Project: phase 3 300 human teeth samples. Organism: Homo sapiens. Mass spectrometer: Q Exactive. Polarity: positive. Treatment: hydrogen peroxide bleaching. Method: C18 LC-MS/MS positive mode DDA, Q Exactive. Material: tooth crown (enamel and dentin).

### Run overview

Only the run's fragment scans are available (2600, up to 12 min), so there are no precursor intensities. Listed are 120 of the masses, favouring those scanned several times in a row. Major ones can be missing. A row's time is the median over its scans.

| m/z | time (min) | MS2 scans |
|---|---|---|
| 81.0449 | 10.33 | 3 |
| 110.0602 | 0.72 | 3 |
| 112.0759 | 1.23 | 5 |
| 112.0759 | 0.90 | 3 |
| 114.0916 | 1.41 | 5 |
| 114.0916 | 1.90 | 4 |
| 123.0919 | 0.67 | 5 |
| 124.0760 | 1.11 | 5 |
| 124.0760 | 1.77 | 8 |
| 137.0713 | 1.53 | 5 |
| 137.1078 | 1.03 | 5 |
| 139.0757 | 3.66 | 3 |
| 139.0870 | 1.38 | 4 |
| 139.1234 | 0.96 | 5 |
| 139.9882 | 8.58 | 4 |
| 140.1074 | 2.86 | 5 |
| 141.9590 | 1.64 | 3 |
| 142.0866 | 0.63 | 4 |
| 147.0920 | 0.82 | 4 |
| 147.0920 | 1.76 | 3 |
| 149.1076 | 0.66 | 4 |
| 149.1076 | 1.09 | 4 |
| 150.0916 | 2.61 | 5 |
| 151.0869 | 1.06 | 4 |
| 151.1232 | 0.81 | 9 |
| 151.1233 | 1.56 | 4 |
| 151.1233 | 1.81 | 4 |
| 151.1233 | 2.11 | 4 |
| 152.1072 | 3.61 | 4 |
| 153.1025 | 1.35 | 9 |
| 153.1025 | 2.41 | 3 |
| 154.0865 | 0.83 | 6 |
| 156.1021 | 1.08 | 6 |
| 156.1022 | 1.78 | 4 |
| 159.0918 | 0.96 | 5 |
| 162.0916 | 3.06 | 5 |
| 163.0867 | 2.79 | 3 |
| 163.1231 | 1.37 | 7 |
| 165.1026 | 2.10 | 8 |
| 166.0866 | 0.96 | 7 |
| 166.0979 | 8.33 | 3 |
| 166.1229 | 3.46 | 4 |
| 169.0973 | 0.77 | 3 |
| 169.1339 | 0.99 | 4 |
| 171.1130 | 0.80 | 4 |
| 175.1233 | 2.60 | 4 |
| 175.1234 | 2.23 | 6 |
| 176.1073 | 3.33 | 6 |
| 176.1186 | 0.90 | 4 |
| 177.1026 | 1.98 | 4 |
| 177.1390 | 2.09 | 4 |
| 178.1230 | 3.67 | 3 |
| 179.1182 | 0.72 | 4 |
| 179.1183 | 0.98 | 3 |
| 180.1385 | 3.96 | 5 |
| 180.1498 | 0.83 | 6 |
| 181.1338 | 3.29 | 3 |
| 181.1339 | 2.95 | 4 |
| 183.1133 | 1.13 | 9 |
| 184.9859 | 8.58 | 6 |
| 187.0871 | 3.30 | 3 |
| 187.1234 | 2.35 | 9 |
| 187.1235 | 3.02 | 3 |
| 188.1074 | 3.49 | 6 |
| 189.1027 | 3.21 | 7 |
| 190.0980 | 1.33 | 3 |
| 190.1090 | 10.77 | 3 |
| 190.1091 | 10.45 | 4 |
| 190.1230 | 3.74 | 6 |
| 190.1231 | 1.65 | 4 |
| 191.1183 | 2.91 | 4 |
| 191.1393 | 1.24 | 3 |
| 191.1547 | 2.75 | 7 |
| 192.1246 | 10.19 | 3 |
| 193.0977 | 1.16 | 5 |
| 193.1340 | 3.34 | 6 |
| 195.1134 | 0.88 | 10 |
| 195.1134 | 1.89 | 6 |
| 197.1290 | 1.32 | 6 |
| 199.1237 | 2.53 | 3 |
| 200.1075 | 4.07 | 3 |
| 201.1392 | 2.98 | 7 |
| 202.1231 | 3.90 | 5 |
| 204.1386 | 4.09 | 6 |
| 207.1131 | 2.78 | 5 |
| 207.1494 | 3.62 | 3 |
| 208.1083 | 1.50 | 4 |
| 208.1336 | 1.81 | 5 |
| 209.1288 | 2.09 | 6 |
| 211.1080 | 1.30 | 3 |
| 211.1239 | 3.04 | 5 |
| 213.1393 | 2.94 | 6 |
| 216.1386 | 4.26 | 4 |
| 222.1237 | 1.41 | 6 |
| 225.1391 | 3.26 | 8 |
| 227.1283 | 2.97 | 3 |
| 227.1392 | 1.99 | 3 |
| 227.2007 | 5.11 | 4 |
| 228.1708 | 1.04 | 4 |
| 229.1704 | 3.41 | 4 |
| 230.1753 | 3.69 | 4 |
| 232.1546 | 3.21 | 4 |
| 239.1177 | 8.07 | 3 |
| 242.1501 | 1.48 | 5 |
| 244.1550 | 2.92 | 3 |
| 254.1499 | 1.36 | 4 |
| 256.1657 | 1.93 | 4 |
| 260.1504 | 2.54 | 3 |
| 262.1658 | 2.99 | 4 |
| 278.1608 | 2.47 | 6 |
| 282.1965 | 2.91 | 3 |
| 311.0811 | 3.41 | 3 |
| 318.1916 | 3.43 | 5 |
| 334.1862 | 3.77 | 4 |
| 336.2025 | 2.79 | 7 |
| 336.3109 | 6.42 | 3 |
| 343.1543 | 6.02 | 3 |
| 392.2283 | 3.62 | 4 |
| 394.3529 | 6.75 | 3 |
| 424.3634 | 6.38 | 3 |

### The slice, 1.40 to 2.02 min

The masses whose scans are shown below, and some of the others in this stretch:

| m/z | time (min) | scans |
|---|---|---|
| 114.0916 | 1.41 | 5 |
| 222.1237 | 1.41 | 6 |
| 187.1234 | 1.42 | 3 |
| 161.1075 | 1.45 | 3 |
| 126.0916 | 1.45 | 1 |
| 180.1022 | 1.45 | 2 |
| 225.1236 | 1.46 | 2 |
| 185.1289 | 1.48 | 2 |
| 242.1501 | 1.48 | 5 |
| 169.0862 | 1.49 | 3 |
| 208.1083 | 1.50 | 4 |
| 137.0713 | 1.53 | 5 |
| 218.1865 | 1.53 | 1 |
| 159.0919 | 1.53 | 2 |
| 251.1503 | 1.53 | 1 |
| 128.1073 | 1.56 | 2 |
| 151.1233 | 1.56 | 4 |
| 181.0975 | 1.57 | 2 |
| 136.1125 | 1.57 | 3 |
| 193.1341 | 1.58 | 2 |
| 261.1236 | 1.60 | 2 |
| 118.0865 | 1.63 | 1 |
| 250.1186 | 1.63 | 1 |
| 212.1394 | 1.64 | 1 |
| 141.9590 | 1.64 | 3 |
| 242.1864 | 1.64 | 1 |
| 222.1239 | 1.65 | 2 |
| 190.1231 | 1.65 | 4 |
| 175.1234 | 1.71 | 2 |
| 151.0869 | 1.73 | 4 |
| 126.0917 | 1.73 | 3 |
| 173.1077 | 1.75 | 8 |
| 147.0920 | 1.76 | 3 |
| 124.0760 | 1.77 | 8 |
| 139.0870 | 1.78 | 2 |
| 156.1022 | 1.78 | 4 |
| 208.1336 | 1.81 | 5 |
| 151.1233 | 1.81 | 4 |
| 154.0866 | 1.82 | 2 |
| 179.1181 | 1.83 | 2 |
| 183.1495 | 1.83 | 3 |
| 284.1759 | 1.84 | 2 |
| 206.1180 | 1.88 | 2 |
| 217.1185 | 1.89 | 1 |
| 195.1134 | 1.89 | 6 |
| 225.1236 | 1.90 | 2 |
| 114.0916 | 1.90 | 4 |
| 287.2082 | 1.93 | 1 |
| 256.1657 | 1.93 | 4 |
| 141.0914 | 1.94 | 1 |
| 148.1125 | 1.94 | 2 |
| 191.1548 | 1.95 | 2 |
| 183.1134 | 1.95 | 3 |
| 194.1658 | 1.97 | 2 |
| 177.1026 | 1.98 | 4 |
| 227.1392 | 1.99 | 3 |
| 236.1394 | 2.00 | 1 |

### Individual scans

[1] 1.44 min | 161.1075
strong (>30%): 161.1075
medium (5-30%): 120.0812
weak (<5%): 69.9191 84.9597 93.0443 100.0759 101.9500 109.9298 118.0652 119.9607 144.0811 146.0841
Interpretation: Composition C10H13N2+; not identified further. Estimated probability 0.97.

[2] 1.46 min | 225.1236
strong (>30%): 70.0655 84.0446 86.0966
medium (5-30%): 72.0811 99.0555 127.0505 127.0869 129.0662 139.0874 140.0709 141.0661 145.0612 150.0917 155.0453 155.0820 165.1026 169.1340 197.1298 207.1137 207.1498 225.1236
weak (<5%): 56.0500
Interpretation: Composition C11H17N2O3+; not identified further. Estimated probability 0.99.

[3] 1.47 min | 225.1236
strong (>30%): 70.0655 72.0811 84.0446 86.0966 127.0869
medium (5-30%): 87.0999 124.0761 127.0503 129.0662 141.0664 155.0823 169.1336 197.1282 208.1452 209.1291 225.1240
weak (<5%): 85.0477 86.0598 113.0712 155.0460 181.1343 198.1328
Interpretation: Composition C11H17N2O3+; not identified further. Estimated probability 0.99.

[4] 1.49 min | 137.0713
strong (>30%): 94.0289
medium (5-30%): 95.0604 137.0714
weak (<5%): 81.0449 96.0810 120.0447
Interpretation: Composition C7H9N2O+; not identified further. Estimated probability 0.98.

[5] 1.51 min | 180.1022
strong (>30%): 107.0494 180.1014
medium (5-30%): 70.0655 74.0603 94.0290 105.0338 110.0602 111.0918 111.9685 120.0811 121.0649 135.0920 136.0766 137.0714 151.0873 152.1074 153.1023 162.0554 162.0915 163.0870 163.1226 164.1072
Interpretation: Composition C10H14NO2+; not identified further. Estimated probability 1.00.

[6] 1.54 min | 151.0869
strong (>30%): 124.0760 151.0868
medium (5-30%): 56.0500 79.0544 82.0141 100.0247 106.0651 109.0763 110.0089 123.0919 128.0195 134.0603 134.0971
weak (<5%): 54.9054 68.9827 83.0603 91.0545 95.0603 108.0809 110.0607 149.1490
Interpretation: Composition C8H11N2O+; not identified further. Estimated probability 0.96.

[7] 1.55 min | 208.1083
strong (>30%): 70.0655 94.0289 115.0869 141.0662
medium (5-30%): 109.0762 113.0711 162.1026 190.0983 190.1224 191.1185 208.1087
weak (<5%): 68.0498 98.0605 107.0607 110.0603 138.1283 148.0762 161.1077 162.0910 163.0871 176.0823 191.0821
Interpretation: C10H14N3O2+; most likely C10H13N3O2 as [M+H]+. No structure assigned. Estimated probability 0.88.
Ranked candidates for C10H13N3O2 [M+H]+: N-(2-oxopiperidin-3-yl)-1H-pyrrole-2-carboxamide, O=C(NC1CCCNC1=O)c1ccc[nH]1 35%; 1-(1H-pyrrole-2-carbonyl)pyrrolidine-2-carboxamide, NC(=O)C1CCCN1C(=O)c1ccc[nH]1 7%; not listed 58%

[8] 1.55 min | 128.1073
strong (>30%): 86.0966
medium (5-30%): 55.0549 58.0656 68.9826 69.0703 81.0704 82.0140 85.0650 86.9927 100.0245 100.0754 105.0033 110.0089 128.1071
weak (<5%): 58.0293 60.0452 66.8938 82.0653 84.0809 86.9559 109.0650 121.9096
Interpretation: Composition C7H14NO+; not identified further. Possibly formed in the source. Estimated probability 0.91.

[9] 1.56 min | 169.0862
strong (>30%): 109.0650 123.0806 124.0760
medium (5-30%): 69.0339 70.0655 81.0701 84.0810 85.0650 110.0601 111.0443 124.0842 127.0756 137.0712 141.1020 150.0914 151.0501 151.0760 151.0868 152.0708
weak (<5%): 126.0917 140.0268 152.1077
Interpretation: Composition C9H13O3+; not identified further. Possibly formed in the source. Estimated probability 1.00.

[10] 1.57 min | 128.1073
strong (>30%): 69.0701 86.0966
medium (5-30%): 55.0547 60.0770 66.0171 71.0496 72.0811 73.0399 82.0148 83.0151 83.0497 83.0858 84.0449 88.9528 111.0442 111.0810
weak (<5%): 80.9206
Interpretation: Composition C7H14NO+; not identified further. Possibly formed in the source. Estimated probability 0.99.

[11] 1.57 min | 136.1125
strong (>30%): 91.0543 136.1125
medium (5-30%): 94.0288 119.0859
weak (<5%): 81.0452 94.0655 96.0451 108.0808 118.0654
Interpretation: Composition C9H14N+; not identified further. Estimated probability 1.00. Class: Benzene and substituted derivatives.

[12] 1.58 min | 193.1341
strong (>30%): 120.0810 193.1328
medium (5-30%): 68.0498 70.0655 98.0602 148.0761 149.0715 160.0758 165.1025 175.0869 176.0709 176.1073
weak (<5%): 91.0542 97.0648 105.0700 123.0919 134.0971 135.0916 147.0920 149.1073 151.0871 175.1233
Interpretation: Composition C11H17N2O+; not identified further. Estimated probability 0.91.

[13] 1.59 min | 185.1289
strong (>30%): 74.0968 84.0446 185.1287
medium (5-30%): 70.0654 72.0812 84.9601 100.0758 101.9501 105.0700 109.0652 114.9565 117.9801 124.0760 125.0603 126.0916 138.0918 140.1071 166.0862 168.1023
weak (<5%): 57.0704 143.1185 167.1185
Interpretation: Composition C9H17N2O2+; not identified further. Estimated probability 0.98.

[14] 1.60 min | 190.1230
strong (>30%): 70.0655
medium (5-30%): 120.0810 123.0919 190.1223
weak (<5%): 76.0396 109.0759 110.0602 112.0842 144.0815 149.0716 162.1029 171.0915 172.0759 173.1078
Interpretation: Composition C12H16NO+; not identified further. Estimated probability 0.92.

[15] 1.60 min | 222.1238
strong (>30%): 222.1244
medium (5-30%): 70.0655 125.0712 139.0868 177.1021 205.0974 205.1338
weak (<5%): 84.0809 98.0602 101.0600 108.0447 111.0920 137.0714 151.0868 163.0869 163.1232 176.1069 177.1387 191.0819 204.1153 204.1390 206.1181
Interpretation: Composition C11H16N3O2+; not identified further. Estimated probability 1.00.

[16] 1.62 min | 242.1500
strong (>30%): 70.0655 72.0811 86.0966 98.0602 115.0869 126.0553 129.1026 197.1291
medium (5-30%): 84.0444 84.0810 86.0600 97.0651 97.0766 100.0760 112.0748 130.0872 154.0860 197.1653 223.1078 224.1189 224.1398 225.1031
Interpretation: Composition C11H20N3O3+; not identified further. Estimated probability 0.98. Class: Carboxylic acids and derivatives.
Ranked candidates for C11H19N3O3 [M+H]+: CC(C)CC1NC(=O)C(CCC(N)=O)NC1=O 12%; not listed 88%

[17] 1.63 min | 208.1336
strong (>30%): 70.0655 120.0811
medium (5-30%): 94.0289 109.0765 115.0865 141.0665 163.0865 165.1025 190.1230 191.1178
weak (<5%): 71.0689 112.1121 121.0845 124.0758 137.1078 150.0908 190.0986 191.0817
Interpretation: Composition C12H18NO2+; not identified further. Estimated probability 0.99.

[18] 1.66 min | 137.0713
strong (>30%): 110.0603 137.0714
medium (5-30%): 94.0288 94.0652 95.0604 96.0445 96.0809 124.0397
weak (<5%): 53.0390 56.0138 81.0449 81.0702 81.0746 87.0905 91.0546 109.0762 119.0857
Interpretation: Composition C7H9N2O+; not identified further. Estimated probability 0.98.

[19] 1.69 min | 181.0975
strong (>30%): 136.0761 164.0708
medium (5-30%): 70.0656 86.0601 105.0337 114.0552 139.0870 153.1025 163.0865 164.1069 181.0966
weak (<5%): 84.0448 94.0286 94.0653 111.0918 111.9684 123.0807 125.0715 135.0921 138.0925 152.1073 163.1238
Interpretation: Composition C9H13N2O2+; not identified further. Estimated probability 1.00.

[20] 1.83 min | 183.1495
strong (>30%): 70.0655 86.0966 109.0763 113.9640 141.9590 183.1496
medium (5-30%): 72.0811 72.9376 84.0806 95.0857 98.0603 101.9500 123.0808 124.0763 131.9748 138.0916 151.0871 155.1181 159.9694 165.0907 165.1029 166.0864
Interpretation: Precursor loses C2H4 to 155.1181, C2H7N to 138.0916, C3H9N to 124.0763. Tentative composition C10H19N2O+. Estimated probability 0.87.

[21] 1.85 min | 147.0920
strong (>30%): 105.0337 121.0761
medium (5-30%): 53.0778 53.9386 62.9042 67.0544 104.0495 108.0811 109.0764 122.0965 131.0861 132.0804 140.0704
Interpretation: Composition C9H11N2+; not identified further. This scan alone may not settle the call. Some main peaks are unassigned, so the spectrum may be mixed.

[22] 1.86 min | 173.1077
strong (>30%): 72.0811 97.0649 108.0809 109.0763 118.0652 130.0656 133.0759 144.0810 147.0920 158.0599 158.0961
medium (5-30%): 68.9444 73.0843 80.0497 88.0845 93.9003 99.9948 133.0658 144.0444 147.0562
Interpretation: Tentative composition C11H13N2+. This scan alone may not settle the call.

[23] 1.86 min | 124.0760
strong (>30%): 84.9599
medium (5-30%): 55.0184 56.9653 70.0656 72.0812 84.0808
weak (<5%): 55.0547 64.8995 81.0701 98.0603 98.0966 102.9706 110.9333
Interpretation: Tentative composition C7H10NO+. This scan alone may not settle the call. Some main peaks are unassigned, so the spectrum may be mixed.

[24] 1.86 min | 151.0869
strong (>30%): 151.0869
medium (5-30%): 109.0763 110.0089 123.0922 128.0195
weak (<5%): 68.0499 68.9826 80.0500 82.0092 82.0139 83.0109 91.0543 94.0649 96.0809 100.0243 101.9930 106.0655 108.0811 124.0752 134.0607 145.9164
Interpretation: Precursor loses CO to 123.0922, C2H2O to 109.0763, HNCO to 108.0811, CH3NO to 106.0655. Composition C8H11N2O+; not identified further. Estimated probability 0.97.

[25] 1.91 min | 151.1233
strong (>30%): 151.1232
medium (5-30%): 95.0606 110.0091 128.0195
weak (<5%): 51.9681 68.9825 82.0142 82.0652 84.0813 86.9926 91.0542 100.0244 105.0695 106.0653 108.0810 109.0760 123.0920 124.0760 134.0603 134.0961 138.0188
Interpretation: Precursor loses C2H4 to 123.0920, C3H6 to 109.0760, C2H7N to 106.0653, C4H8 to 95.0606. Tentative composition C9H15N2+. This scan alone may not settle the call.

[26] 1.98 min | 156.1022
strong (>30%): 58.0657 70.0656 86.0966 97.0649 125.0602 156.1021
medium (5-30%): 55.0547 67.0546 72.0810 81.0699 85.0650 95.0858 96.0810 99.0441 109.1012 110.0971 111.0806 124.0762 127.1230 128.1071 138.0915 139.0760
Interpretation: Composition C8H14NO2+; not identified further. Estimated probability 1.00.

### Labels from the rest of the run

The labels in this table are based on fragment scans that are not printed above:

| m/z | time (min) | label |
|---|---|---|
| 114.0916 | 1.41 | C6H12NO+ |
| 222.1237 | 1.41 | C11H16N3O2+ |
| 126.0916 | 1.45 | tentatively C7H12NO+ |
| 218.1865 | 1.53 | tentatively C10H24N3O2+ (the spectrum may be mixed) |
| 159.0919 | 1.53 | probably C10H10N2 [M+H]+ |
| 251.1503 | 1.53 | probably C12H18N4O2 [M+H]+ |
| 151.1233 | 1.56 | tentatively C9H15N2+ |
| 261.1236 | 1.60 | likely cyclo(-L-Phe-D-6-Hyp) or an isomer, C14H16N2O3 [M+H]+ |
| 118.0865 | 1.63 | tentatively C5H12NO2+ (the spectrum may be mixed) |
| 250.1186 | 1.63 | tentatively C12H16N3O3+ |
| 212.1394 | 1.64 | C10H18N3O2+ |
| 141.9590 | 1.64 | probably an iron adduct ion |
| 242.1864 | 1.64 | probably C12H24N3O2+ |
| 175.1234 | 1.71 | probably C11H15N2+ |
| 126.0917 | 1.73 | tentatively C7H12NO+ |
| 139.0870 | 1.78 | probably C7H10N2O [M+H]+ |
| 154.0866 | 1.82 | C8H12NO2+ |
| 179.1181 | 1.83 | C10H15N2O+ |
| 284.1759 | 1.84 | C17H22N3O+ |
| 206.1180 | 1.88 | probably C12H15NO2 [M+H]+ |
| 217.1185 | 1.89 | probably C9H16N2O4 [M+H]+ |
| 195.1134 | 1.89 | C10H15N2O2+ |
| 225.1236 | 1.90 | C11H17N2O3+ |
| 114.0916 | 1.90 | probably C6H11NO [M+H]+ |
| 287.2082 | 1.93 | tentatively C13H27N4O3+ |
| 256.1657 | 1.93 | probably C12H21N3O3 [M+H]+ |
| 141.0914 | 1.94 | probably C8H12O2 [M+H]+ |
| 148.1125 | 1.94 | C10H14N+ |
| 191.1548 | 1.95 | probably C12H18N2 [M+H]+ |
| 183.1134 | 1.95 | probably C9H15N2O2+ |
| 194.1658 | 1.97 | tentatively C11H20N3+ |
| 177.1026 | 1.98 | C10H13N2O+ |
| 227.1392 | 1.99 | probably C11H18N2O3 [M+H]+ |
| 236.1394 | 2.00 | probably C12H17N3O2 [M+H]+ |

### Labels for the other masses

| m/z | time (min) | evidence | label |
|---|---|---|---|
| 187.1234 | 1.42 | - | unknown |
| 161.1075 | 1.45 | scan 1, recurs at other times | C10H13N2+ (perhaps background, or a peak's tail) |
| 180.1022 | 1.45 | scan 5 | C10H14NO2+ |
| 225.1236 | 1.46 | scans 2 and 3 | C11H17N2O3+ |
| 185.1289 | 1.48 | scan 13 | C9H17N2O2+ |
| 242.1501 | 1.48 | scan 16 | C11H20N3O3+ |
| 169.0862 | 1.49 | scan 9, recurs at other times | C9H13O3+ (perhaps background, or a peak's tail) |
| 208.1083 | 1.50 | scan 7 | probably C10H13N3O2 [M+H]+ |
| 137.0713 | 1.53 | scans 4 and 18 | C7H9N2O+ |
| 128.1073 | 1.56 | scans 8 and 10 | C7H14NO+ |
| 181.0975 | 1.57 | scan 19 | C9H13N2O2+ |
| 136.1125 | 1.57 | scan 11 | C9H14N+ |
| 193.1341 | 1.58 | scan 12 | C11H17N2O+ |
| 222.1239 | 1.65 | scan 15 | C11H16N3O2+ |
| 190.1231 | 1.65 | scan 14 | C12H16NO+ |
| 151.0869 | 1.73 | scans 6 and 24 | C8H11N2O+ |
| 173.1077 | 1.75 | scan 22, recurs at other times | tentatively C11H13N2+ (perhaps background, or a peak's tail) |
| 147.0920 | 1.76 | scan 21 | probably C9H11N2+ (the spectrum may be mixed) |
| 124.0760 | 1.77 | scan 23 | tentatively C7H10NO+ (the spectrum may be mixed) |
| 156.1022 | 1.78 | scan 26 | C8H14NO2+ |
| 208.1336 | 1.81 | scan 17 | C12H18NO2+ |
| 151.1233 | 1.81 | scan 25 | tentatively C9H15N2+ |
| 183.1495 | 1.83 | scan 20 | tentatively C10H19N2O+ |